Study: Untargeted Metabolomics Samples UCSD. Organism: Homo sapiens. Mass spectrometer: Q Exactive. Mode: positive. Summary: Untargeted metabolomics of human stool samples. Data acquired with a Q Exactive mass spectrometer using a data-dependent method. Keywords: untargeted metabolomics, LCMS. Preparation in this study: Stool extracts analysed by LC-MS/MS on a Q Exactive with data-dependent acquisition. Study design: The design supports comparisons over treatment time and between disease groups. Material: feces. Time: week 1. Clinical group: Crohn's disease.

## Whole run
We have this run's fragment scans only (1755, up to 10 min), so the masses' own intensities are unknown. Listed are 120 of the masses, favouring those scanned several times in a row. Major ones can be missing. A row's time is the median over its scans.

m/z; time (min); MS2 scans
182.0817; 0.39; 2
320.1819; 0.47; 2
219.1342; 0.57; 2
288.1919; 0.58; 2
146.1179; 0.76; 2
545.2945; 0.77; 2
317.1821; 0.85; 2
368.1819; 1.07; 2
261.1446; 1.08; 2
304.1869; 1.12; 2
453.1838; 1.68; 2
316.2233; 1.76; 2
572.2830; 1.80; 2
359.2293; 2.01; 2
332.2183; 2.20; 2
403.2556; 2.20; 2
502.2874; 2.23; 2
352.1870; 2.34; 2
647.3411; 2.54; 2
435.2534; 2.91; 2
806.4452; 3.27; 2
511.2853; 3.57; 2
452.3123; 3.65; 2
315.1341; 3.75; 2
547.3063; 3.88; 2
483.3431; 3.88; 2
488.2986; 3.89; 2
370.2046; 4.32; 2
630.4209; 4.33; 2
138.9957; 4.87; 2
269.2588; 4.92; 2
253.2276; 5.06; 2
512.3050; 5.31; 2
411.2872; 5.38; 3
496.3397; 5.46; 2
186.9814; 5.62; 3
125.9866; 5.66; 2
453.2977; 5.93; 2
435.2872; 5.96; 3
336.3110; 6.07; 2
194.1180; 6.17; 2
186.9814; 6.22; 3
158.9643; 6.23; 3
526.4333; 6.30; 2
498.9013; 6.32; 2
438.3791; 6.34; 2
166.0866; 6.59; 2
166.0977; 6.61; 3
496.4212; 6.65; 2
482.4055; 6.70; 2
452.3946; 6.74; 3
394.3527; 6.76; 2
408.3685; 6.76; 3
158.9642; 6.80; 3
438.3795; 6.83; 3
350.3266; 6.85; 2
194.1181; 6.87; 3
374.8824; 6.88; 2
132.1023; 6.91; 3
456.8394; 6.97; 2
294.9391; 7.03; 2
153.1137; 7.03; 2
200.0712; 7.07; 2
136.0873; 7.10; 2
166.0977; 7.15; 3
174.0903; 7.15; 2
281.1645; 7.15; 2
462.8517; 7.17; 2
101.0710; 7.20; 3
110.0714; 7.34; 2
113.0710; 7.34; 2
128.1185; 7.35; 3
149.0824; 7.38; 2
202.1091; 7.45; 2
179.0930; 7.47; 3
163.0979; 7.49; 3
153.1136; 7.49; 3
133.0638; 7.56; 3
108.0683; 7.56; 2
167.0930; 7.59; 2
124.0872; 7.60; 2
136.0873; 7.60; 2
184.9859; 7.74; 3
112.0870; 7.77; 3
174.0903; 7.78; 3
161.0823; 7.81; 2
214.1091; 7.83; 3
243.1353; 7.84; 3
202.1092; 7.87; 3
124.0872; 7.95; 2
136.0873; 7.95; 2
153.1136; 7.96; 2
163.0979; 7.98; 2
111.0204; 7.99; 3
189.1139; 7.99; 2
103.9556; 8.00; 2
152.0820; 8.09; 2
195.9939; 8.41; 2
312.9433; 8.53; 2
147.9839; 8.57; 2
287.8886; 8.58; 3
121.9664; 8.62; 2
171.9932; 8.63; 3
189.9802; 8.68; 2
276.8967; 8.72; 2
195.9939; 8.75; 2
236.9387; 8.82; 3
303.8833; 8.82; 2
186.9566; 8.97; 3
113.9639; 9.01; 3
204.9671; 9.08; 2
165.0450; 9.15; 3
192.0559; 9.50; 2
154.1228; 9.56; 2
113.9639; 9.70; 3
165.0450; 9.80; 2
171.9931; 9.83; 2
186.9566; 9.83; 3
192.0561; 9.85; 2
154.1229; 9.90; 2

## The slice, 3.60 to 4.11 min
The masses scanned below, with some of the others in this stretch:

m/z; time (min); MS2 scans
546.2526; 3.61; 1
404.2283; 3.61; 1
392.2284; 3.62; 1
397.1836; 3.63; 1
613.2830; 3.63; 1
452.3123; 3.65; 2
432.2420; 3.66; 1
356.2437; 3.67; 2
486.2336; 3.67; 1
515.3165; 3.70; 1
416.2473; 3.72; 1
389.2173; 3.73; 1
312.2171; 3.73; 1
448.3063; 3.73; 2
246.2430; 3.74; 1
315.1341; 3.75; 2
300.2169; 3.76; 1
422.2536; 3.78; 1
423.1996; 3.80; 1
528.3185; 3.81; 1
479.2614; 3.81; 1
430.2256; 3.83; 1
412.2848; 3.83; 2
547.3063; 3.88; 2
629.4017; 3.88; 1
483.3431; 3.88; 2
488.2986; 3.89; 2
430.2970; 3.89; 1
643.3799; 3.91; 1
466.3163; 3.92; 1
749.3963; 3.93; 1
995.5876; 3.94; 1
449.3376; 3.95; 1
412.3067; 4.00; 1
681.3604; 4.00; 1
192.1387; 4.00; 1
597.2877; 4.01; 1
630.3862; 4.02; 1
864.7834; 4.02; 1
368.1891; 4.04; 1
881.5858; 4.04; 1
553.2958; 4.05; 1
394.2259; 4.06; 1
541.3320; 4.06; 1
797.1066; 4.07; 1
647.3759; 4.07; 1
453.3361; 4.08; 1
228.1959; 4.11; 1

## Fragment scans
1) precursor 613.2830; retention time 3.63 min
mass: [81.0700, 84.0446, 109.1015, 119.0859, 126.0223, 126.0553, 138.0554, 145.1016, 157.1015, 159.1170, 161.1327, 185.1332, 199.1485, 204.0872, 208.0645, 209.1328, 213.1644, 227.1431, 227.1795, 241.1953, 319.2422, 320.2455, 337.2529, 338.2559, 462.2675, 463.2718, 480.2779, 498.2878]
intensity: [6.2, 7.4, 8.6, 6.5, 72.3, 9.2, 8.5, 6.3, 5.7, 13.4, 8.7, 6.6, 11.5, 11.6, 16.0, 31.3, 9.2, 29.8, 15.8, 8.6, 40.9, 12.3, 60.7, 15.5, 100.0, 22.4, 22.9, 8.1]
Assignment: Ion formula C26H49N2O10S2+; adduct and structure open. Class: Steroids and steroid derivatives.
Peaks: 241.1953: C18H25+; 227.1795: C17H23+; 227.1431: C16H19O+; 213.1644: C16H21+; 208.0645: C7H14NO4S+; 199.1485: C15H19+; 185.1332: C14H17+; 161.1327: C12H17+; 159.1170: C12H15+; 157.1015: C12H13+; 145.1016: C11H13+; 138.0554: C7H8NO2+; 126.0553: C6H8NO2+; 126.0223: C2H8NO3S+; 119.0859: C9H11+; 109.1015: C8H13+; 84.0446: C4H6NO+; 81.0700: C6H9+

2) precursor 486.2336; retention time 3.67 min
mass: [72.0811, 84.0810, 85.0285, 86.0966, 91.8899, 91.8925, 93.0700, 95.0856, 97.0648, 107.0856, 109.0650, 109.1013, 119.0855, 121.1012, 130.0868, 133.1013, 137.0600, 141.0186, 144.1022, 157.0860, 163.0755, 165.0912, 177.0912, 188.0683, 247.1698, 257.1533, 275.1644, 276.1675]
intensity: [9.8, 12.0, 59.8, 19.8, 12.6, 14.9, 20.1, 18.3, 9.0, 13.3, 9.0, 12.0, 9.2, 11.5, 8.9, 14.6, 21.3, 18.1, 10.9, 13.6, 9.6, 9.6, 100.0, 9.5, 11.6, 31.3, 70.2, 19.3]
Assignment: Tentative composition C23H36NO10+.
Peaks: 275.1644: C17H23O3+; 257.1533: C17H21O2+; 247.1698: C16H23O2+; 177.0912: C11H13O2+; 165.0912: C10H13O2+; 163.0755: C10H11O2+; 157.0860: C8H13O3+; 141.0186: C6H5O4+; 137.0600: C8H9O2+; 133.1013: C10H13+; 121.1012: C9H13+; 119.0855: C9H11+; 109.1013: C8H13+; 109.0650: C7H9O+; 107.0856: C8H11+; 97.0648: C6H9O+; 95.0856: C7H11+; 93.0700: C7H9+; 85.0285: C4H5O2+

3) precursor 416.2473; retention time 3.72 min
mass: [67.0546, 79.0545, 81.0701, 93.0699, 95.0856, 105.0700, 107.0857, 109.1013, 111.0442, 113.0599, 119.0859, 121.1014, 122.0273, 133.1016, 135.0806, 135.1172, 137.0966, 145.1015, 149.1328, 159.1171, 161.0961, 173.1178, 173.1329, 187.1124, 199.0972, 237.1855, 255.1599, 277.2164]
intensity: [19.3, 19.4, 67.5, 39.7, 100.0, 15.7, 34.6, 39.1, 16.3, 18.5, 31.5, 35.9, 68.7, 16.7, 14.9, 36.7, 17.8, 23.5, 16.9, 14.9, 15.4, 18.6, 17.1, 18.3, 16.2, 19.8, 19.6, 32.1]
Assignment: Ion C21H38NO5S+, likely [M+H]+ of C21H37NO5S; structure open.
Peaks: 277.2164: C18H29O2+; 255.1599: C14H23O4+; 237.1855: C15H25O2+; 199.0972: C10H15O4+; 187.1124: C13H15O+; 173.1329: C13H17+; 173.1178: C9H17O3+; 161.0961: C11H13O+; 159.1171: C12H15+; 149.1328: C11H17+; 145.1015: C11H13+; 137.0966: C9H13O+; 135.1172: C10H15+; 135.0806: C9H11O+; 133.1016: C10H13+; 122.0273: C3H8NO2S+; 121.1014: C9H13+; 119.0859: C9H11+; 113.0599: C6H9O2+; 111.0442: C6H7O2+; 109.1013: C8H13+; 107.0857: C8H11+; 105.0700: C8H9+; 95.0856: C7H11+; 93.0699: C7H9+; 81.0701: C6H9+; 79.0545: C6H7+; 67.0546: C5H7+

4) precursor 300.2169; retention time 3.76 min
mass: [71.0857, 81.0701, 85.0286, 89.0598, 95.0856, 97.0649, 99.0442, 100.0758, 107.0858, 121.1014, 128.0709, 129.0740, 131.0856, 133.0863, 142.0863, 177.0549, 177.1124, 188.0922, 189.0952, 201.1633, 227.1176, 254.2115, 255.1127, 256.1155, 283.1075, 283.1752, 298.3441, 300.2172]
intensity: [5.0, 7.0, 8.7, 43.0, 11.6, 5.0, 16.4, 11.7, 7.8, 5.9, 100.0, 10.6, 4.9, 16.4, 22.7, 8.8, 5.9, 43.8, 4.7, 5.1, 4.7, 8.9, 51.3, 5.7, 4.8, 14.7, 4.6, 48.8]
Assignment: Ion C16H30NO4+, likely [M+H]+ of C16H29NO4; structure open.
Peaks: 300.2172: C16H30NO4+ (precursor); 254.2115: C15H28NO2+ loss of CH2O2; 201.1633: C15H21+; 188.0922: C8H14NO4+; 142.0863: C7H12NO2+; 131.0856: C10H11+; 128.0709: C6H10NO2+; 121.1014: C9H13+; 107.0858: C8H11+; 100.0758: C5H10NO+; 99.0442: C5H7O2+; 97.0649: C6H9O+; 95.0856: C7H11+; 85.0286: C4H5O2+; 81.0701: C6H9+; 71.0857: C5H11+

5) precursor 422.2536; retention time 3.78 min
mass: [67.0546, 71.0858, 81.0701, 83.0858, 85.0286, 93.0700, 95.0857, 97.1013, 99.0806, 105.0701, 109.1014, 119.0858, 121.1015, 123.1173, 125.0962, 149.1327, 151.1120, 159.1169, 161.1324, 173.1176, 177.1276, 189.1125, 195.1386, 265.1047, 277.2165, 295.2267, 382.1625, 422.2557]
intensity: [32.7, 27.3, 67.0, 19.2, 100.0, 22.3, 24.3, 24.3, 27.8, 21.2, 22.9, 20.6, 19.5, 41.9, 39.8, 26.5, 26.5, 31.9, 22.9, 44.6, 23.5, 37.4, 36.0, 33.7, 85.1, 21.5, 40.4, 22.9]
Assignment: Tentative composition C23H36NO6+.
Peaks: 422.2557: C23H36NO6+ (precursor); 295.2267: C18H31O3+; 277.2165: C18H29O2+; 195.1386: C12H19O2+; 189.1125: C9H17O4+; 177.1276: C12H17O+; 173.1176: C9H17O3+; 161.1324: C12H17+; 159.1169: C12H15+; 151.1120: C10H15O+; 149.1327: C11H17+; 125.0962: C8H13O+; 123.1173: C9H15+; 121.1015: C9H13+; 119.0858: C9H11+; 109.1014: C8H13+; 105.0701: C8H9+; 99.0806: C6H11O+; 97.1013: C7H13+; 95.0857: C7H11+; 93.0700: C7H9+; 85.0286: C4H5O2+; 83.0858: C6H11+; 81.0701: C6H9+; 71.0858: C5H11+; 67.0546: C5H7+

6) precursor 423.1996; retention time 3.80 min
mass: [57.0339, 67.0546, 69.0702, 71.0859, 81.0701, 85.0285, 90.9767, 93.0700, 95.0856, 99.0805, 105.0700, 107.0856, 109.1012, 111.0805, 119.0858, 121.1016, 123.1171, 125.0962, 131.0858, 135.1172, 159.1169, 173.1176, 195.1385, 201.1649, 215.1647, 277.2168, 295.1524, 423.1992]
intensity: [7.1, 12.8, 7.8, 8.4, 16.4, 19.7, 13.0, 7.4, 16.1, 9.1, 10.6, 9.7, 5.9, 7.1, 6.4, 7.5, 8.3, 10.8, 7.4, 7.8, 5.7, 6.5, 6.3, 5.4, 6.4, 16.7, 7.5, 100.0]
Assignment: Fragments with one fitting formula: 173.1176 C9H17O3+, 159.1169 C12H15+, 135.1172 C10H15+, 131.0858 C10H11+, 125.0962 C8H13O+, 123.1171 C9H15+, 121.1016 C9H13+, 119.0858 C9H11+, 111.0805 C7H11O+, 109.1012 C8H13+, 107.0856 C8H11+, 105.0700 C8H9+, 99.0805 C6H11O+, 95.0856 C7H11+, 93.0700 C7H9+, 85.0285 C4H5O2+, 81.0701 C6H9+, 71.0859 C5H11+, 69.0702 C5H9+, 67.0546 C5H7+, 57.0339 C3H5O+. Formula candidates: C26H31O3S+ 0.33; C20H32NaO8+ 0.24.

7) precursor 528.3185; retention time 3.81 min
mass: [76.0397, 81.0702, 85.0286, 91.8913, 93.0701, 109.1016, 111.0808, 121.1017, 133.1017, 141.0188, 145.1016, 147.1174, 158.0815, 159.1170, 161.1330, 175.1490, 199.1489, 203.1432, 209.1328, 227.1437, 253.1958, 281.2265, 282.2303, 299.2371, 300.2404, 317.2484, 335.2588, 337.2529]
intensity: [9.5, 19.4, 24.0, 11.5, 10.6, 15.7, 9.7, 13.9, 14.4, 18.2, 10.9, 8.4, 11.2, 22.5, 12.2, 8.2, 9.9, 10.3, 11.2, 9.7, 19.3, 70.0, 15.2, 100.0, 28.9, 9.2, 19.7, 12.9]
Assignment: Ion C27H46NO9+, likely [M+NH4]+ of C27H42O9; structure open.
Peaks: 337.2529: C24H33O+; 335.2588: C21H35O3+; 317.2484: C21H33O2+; 299.2371: C21H31O+; 281.2265: C21H29+; 253.1958: C19H25+; 227.1437: C16H19O+; 209.1328: C16H17+; 203.1432: C14H19O+; 199.1489: C15H19+; 175.1490: C13H19+; 161.1330: C12H17+; 159.1170: C12H15+; 158.0815: C7H12NO3+; 147.1174: C11H15+; 145.1016: C11H13+; 141.0188: C6H5O4+; 133.1017: C10H13+; 121.1017: C9H13+; 111.0808: C7H11O+; 109.1016: C8H13+; 93.0701: C7H9+; 85.0286: C4H5O2+; 81.0702: C6H9+

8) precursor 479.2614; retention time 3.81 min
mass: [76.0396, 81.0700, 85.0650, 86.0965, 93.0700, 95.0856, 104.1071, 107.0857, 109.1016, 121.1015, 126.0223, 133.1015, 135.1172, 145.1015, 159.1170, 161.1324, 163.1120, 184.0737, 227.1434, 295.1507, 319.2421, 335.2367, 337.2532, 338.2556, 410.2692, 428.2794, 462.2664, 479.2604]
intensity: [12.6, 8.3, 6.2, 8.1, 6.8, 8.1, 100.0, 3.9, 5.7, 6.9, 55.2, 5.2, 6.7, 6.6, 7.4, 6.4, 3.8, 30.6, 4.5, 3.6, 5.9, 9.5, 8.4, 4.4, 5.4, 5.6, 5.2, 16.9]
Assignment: Fragments with one fitting formula: 161.1324 C12H17+, 159.1170 C12H15+, 145.1015 C11H13+, 135.1172 C10H15+, 133.1015 C10H13+, 121.1015 C9H13+, 109.1016 C8H13+, 104.1071 C5H14NO+, 95.0856 C7H11+, 93.0700 C7H9+, 86.0965 C5H12N+, 85.0650 C5H9O+, 81.0700 C6H9+, 76.0396 C2H6NO2+. Formula candidates: C22H43N2O5S2+ 0.09.

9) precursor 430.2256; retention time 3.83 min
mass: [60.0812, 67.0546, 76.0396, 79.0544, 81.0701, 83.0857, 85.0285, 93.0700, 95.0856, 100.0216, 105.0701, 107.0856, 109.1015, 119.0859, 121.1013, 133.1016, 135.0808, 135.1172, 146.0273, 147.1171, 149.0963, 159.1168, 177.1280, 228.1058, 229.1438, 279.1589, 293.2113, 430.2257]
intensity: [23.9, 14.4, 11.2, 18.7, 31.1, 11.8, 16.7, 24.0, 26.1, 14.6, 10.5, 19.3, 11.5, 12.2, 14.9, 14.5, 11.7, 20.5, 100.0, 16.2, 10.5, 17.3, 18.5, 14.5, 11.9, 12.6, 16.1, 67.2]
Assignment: Tentative composition C21H36NO6S+.
Peaks: 430.2257: C21H36NO6S+ (precursor); 293.2113: C18H29O3+; 279.1589: C16H23O4+; 229.1438: C12H21O4+; 228.1058: C11H18NO2S+; 177.1280: C12H17O+; 159.1168: C12H15+; 149.0963: C10H13O+; 147.1171: C11H15+; 146.0273: C5H8NO2S+; 135.1172: C10H15+; 135.0808: C9H11O+; 133.1016: C10H13+; 121.1013: C9H13+; 119.0859: C9H11+; 109.1015: C8H13+; 107.0856: C8H11+; 105.0701: C8H9+; 100.0216: C4H6NS+; 95.0856: C7H11+; 93.0700: C7H9+; 85.0285: C4H5O2+; 83.0857: C6H11+; 81.0701: C6H9+; 79.0544: C6H7+; 76.0396: C2H6NO2+; 67.0546: C5H7+; 60.0812: C3H10N+

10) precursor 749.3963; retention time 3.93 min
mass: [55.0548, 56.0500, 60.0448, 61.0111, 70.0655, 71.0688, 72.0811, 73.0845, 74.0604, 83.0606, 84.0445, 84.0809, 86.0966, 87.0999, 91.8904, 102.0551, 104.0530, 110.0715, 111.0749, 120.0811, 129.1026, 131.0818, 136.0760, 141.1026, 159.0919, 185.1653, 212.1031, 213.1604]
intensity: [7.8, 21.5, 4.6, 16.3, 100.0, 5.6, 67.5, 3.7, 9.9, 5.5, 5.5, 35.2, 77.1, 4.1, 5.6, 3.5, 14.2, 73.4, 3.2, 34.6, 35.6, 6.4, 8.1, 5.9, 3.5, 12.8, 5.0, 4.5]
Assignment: Fragments with one fitting formula: 141.1026 C7H13N2O+, 136.0760 C8H10NO+, 131.0818 C5H11N2O2+, 129.1026 C6H13N2O+, 120.0811 C8H10N+, 110.0715 C5H8N3+, 86.0966 C5H12N+, 84.0809 C5H10N+, 84.0445 C4H6NO+, 83.0606 C4H7N2+, 74.0604 C3H8NO+, 72.0811 C4H10N+, 70.0655 C4H8N+, 56.0500 C3H6N+, 55.0548 C4H7+.

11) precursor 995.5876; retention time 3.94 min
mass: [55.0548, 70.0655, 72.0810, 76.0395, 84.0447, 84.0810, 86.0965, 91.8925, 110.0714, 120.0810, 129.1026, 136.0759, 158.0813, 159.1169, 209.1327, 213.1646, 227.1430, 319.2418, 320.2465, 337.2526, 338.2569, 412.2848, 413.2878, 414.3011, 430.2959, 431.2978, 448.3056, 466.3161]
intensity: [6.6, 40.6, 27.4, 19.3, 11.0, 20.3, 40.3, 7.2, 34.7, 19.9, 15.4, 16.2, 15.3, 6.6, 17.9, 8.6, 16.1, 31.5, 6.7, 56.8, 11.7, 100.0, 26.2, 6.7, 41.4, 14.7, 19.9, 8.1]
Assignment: Fragments with one fitting formula: 159.1169 C12H15+, 158.0813 C7H12NO3+, 136.0759 C8H10NO+, 129.1026 C6H13N2O+, 120.0810 C8H10N+, 110.0714 C5H8N3+, 86.0965 C5H12N+, 84.0810 C5H10N+, 84.0447 C4H6NO+, 76.0395 C2H6NO2+, 72.0810 C4H10N+, 70.0655 C4H8N+, 55.0548 C4H7+.

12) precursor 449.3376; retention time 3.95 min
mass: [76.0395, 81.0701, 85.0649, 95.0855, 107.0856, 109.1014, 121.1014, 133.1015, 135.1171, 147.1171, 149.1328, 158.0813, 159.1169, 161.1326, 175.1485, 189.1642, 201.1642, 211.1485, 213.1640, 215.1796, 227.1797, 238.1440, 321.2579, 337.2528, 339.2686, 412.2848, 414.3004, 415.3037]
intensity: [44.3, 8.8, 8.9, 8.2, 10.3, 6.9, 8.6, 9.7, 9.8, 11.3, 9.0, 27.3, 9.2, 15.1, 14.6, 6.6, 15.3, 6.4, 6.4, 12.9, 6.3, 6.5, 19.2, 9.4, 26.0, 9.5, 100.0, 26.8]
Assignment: Tentative composition C26H45N2O4+.
Possible structures for C26H41NO4 [M+NH4]+ (probability): CC(CCC(=O)NCC(=O)O)C1CCC2C3CC=C4CC(O)CCC4(C)C3CCC12C, p=12%; other, p=88%
Peaks: 414.3004: C26H40NO3+ loss of H2O + NH3; 339.2686: C24H35O+; 337.2528: C24H33O+; 321.2579: C24H33+; 238.1440: C13H20NO3+; 227.1797: C17H23+; 215.1796: C16H23+; 213.1640: C16H21+; 211.1485: C16H19+; 201.1642: C15H21+; 189.1642: C14H21+; 175.1485: C13H19+; 161.1326: C12H17+; 159.1169: C12H15+; 158.0813: C7H12NO3+; 149.1328: C11H17+; 147.1171: C11H15+; 135.1171: C10H15+; 133.1015: C10H13+; 121.1014: C9H13+; 109.1014: C8H13+; 107.0856: C8H11+; 95.0855: C7H11+; 85.0649: C5H9O+; 81.0701: C6H9+; 76.0395: C2H6NO2+

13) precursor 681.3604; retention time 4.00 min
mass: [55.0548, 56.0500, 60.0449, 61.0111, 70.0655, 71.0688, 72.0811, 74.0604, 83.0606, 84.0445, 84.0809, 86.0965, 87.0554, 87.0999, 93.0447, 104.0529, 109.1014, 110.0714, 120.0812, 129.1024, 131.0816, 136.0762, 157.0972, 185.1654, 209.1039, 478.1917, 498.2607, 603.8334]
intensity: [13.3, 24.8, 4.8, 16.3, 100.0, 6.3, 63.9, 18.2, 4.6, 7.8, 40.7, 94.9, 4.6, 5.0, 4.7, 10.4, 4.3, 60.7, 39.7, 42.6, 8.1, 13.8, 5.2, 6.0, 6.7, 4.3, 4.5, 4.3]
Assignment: Fragments with one fitting formula: 157.0972 C7H13N2O2+, 136.0762 C8H10NO+, 131.0816 C5H11N2O2+, 129.1024 C6H13N2O+, 120.0812 C8H10N+, 110.0714 C5H8N3+, 86.0965 C5H12N+, 84.0809 C5H10N+, 84.0445 C4H6NO+, 74.0604 C3H8NO+, 72.0811 C4H10N+, 70.0655 C4H8N+, 56.0500 C3H6N+, 55.0548 C4H7+.

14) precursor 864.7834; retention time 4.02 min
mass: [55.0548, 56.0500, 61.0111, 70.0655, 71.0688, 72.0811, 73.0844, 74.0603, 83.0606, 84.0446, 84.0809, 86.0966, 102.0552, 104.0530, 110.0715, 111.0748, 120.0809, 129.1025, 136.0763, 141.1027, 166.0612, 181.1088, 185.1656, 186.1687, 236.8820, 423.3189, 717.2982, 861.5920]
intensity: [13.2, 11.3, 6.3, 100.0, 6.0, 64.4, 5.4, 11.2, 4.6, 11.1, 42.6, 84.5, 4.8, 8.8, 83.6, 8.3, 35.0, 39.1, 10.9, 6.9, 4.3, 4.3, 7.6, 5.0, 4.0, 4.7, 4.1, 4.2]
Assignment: Fragments with one fitting formula: 141.1027 C7H13N2O+, 136.0763 C8H10NO+, 129.1025 C6H13N2O+, 120.0809 C8H10N+, 110.0715 C5H8N3+, 86.0966 C5H12N+, 84.0809 C5H10N+, 84.0446 C4H6NO+, 74.0603 C3H8NO+, 72.0811 C4H10N+, 70.0655 C4H8N+, 56.0500 C3H6N+, 55.0548 C4H7+.

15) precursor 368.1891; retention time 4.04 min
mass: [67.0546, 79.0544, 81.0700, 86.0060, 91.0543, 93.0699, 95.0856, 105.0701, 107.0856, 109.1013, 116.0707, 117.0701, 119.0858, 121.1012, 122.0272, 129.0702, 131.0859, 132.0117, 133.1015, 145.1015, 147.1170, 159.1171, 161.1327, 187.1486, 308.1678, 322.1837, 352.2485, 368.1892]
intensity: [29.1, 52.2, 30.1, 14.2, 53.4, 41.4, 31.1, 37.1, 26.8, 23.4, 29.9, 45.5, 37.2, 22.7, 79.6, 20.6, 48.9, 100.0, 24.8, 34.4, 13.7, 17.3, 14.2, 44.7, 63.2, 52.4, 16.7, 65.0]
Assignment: Ion C19H30NO4S+, likely [M+H]+ of C19H29NO4S; structure open.
Peaks: 368.1892: C19H30NO4S+ (precursor); 322.1837: C18H28NO2S+ loss of CH2O2; 308.1678: C17H26NO2S+ loss of C2H4O2; 187.1486: C14H19+; 161.1327: C12H17+; 159.1171: C12H15+; 147.1170: C11H15+; 145.1015: C11H13+; 133.1015: C10H13+; 132.0117: C4H6NO2S+; 131.0859: C10H11+; 129.0702: C10H9+; 122.0272: C3H8NO2S+; 121.1012: C9H13+; 119.0858: C9H11+; 117.0701: C9H9+; 116.0707: C5H10NO2+; 109.1013: C8H13+; 107.0856: C8H11+; 105.0701: C8H9+; 95.0856: C7H11+; 93.0699: C7H9+; 91.0543: C7H7+; 86.0060: C3H4NS+; 81.0700: C6H9+; 79.0544: C6H7+; 67.0546: C5H7+

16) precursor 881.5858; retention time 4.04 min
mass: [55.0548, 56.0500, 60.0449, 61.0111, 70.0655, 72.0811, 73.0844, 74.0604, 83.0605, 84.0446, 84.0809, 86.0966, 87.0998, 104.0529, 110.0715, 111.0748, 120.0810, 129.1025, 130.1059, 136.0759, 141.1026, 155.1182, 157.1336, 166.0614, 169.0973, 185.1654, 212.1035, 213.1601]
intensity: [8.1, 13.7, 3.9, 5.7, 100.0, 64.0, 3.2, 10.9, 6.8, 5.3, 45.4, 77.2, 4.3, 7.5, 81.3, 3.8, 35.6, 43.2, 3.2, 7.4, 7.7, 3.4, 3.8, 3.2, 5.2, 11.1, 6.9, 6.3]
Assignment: Fragments with one fitting formula: 169.0973 C8H13N2O2+, 141.1026 C7H13N2O+, 136.0759 C8H10NO+, 129.1025 C6H13N2O+, 120.0810 C8H10N+, 110.0715 C5H8N3+, 86.0966 C5H12N+, 84.0809 C5H10N+, 84.0446 C4H6NO+, 83.0605 C4H7N2+, 74.0604 C3H8NO+, 72.0811 C4H10N+, 70.0655 C4H8N+, 56.0500 C3H6N+, 55.0548 C4H7+.

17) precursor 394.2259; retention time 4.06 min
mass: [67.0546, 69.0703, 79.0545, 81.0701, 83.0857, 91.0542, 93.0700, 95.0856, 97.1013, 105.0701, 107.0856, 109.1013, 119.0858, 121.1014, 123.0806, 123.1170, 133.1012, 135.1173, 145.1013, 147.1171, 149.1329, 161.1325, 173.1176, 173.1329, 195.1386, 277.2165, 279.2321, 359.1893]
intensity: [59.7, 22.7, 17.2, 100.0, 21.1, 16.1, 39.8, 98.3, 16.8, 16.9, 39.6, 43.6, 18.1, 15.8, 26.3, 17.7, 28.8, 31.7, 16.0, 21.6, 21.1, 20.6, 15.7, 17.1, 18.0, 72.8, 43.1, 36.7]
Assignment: Ion C18H36NO6S+, likely [M+NH4]+ of C18H32O6S; structure open.
Peaks: 359.1893: C18H31O5S+ loss of H2O + NH3; 195.1386: C12H19O2+; 173.1329: C13H17+; 173.1176: C9H17O3+; 161.1325: C12H17+; 149.1329: C11H17+; 147.1171: C11H15+; 145.1013: C11H13+; 135.1173: C10H15+; 133.1012: C10H13+; 123.1170: C9H15+; 123.0806: C8H11O+; 121.1014: C9H13+; 119.0858: C9H11+; 109.1013: C8H13+; 107.0856: C8H11+; 105.0701: C8H9+; 97.1013: C7H13+; 95.0856: C7H11+; 93.0700: C7H9+; 91.0542: C7H7+; 83.0857: C6H11+; 81.0701: C6H9+; 79.0545: C6H7+; 69.0703: C5H9+; 67.0546: C5H7+

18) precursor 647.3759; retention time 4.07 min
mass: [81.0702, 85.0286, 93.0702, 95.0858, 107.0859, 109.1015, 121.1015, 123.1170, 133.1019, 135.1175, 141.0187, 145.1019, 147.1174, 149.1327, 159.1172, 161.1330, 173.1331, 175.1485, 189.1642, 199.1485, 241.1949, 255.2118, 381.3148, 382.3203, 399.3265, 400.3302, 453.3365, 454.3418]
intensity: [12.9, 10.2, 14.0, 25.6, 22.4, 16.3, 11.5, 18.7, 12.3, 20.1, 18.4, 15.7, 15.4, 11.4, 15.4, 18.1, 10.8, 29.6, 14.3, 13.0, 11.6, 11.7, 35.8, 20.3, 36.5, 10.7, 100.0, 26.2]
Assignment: Fragments with one fitting formula: 173.1331 C13H17+, 161.1330 C12H17+, 159.1172 C12H15+, 149.1327 C11H17+, 147.1174 C11H15+, 141.0187 C6H5O4+, 135.1175 C10H15+, 123.1170 C9H15+, 121.1015 C9H13+, 109.1015 C8H13+, 107.0859 C8H11+, 95.0858 C7H11+, 93.0702 C7H9+, 85.0286 C4H5O2+, 81.0702 C6H9+. Formula candidates: C34H56NaO10+ 0.18.

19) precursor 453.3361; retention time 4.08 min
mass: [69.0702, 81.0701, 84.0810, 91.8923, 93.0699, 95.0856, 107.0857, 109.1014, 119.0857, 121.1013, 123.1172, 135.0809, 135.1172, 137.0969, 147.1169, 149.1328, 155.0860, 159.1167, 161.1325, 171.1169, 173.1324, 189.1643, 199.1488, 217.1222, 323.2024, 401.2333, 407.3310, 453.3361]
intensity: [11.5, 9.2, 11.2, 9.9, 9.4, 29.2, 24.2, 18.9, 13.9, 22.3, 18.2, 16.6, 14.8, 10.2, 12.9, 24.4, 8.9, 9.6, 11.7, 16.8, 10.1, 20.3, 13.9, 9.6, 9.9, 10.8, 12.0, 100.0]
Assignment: Neutral losses: CH2O2 to 407.3310. Fragments with one fitting formula: 173.1324 C13H17+, 171.1169 C13H15+, 161.1325 C12H17+, 159.1167 C12H15+, 155.0860 C12H11+, 149.1328 C11H17+, 147.1169 C11H15+, 135.1172 C10H15+, 135.0809 C9H11O+, 123.1172 C9H15+, 121.1013 C9H13+, 119.0857 C9H11+, 109.1014 C8H13+, 107.0857 C8H11+, 95.0856 C7H11+, 93.0699 C7H9+, 84.0810 C5H10N+, 81.0701 C6H9+, 69.0702 C5H9+.

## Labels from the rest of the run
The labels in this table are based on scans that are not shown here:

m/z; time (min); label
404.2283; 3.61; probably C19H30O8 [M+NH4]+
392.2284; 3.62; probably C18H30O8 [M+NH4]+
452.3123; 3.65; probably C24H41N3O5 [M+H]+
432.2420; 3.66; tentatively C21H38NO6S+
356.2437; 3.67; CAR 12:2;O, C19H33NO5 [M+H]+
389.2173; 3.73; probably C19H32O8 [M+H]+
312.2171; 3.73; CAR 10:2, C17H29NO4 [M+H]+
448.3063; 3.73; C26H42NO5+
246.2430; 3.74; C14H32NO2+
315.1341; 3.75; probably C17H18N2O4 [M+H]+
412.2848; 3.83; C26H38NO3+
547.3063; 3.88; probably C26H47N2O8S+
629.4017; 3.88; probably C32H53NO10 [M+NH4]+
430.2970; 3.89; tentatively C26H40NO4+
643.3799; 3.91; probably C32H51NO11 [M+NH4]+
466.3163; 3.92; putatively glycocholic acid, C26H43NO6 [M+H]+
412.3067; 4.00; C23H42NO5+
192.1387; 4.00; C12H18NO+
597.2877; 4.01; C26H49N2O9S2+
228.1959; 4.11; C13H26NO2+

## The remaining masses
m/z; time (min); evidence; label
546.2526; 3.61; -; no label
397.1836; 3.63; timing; probably [M+Na]+ of the molecule that gives 392.2284 (C18H30O8)
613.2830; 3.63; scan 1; C26H49N2O10S2+
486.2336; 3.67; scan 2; tentatively C23H36NO10+
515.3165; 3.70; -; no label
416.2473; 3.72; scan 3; probably C21H37NO5S [M+H]+
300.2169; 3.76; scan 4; probably C16H29NO4 [M+H]+
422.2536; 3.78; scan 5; tentatively C23H36NO6+
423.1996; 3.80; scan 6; no label
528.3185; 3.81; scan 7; probably C27H42O9 [M+NH4]+
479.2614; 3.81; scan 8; no label
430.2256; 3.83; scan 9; tentatively C21H36NO6S+
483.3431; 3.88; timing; probably [M+NH4]+ of the molecule that gives 466.3163 (putatively glycocholic acid)
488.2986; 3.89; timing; probably [M+Na]+ of the molecule that gives 466.3163 (putatively glycocholic acid)
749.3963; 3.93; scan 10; no label
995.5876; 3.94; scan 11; no label
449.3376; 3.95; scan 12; tentatively C26H45N2O4+
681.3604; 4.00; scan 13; no label
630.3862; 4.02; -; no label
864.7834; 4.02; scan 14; no label
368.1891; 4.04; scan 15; probably C19H29NO4S [M+H]+
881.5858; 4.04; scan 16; no label
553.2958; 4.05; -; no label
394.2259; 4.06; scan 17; probably C18H32O6S [M+NH4]+
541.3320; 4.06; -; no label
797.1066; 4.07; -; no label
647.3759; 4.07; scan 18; no label
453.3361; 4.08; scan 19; no label

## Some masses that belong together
- At 3.62 min, 2 masses probably come from one molecule, C18H30O8: 392.2284 [M+NH4]+ and 397.1836 [M+Na]+.
- At 3.92 min, 3 masses probably come from one molecule, putatively glycocholic acid (C26H43NO6): 466.3163 [M+H]+, 488.2986 [M+Na]+ and 483.3431 [M+NH4]+.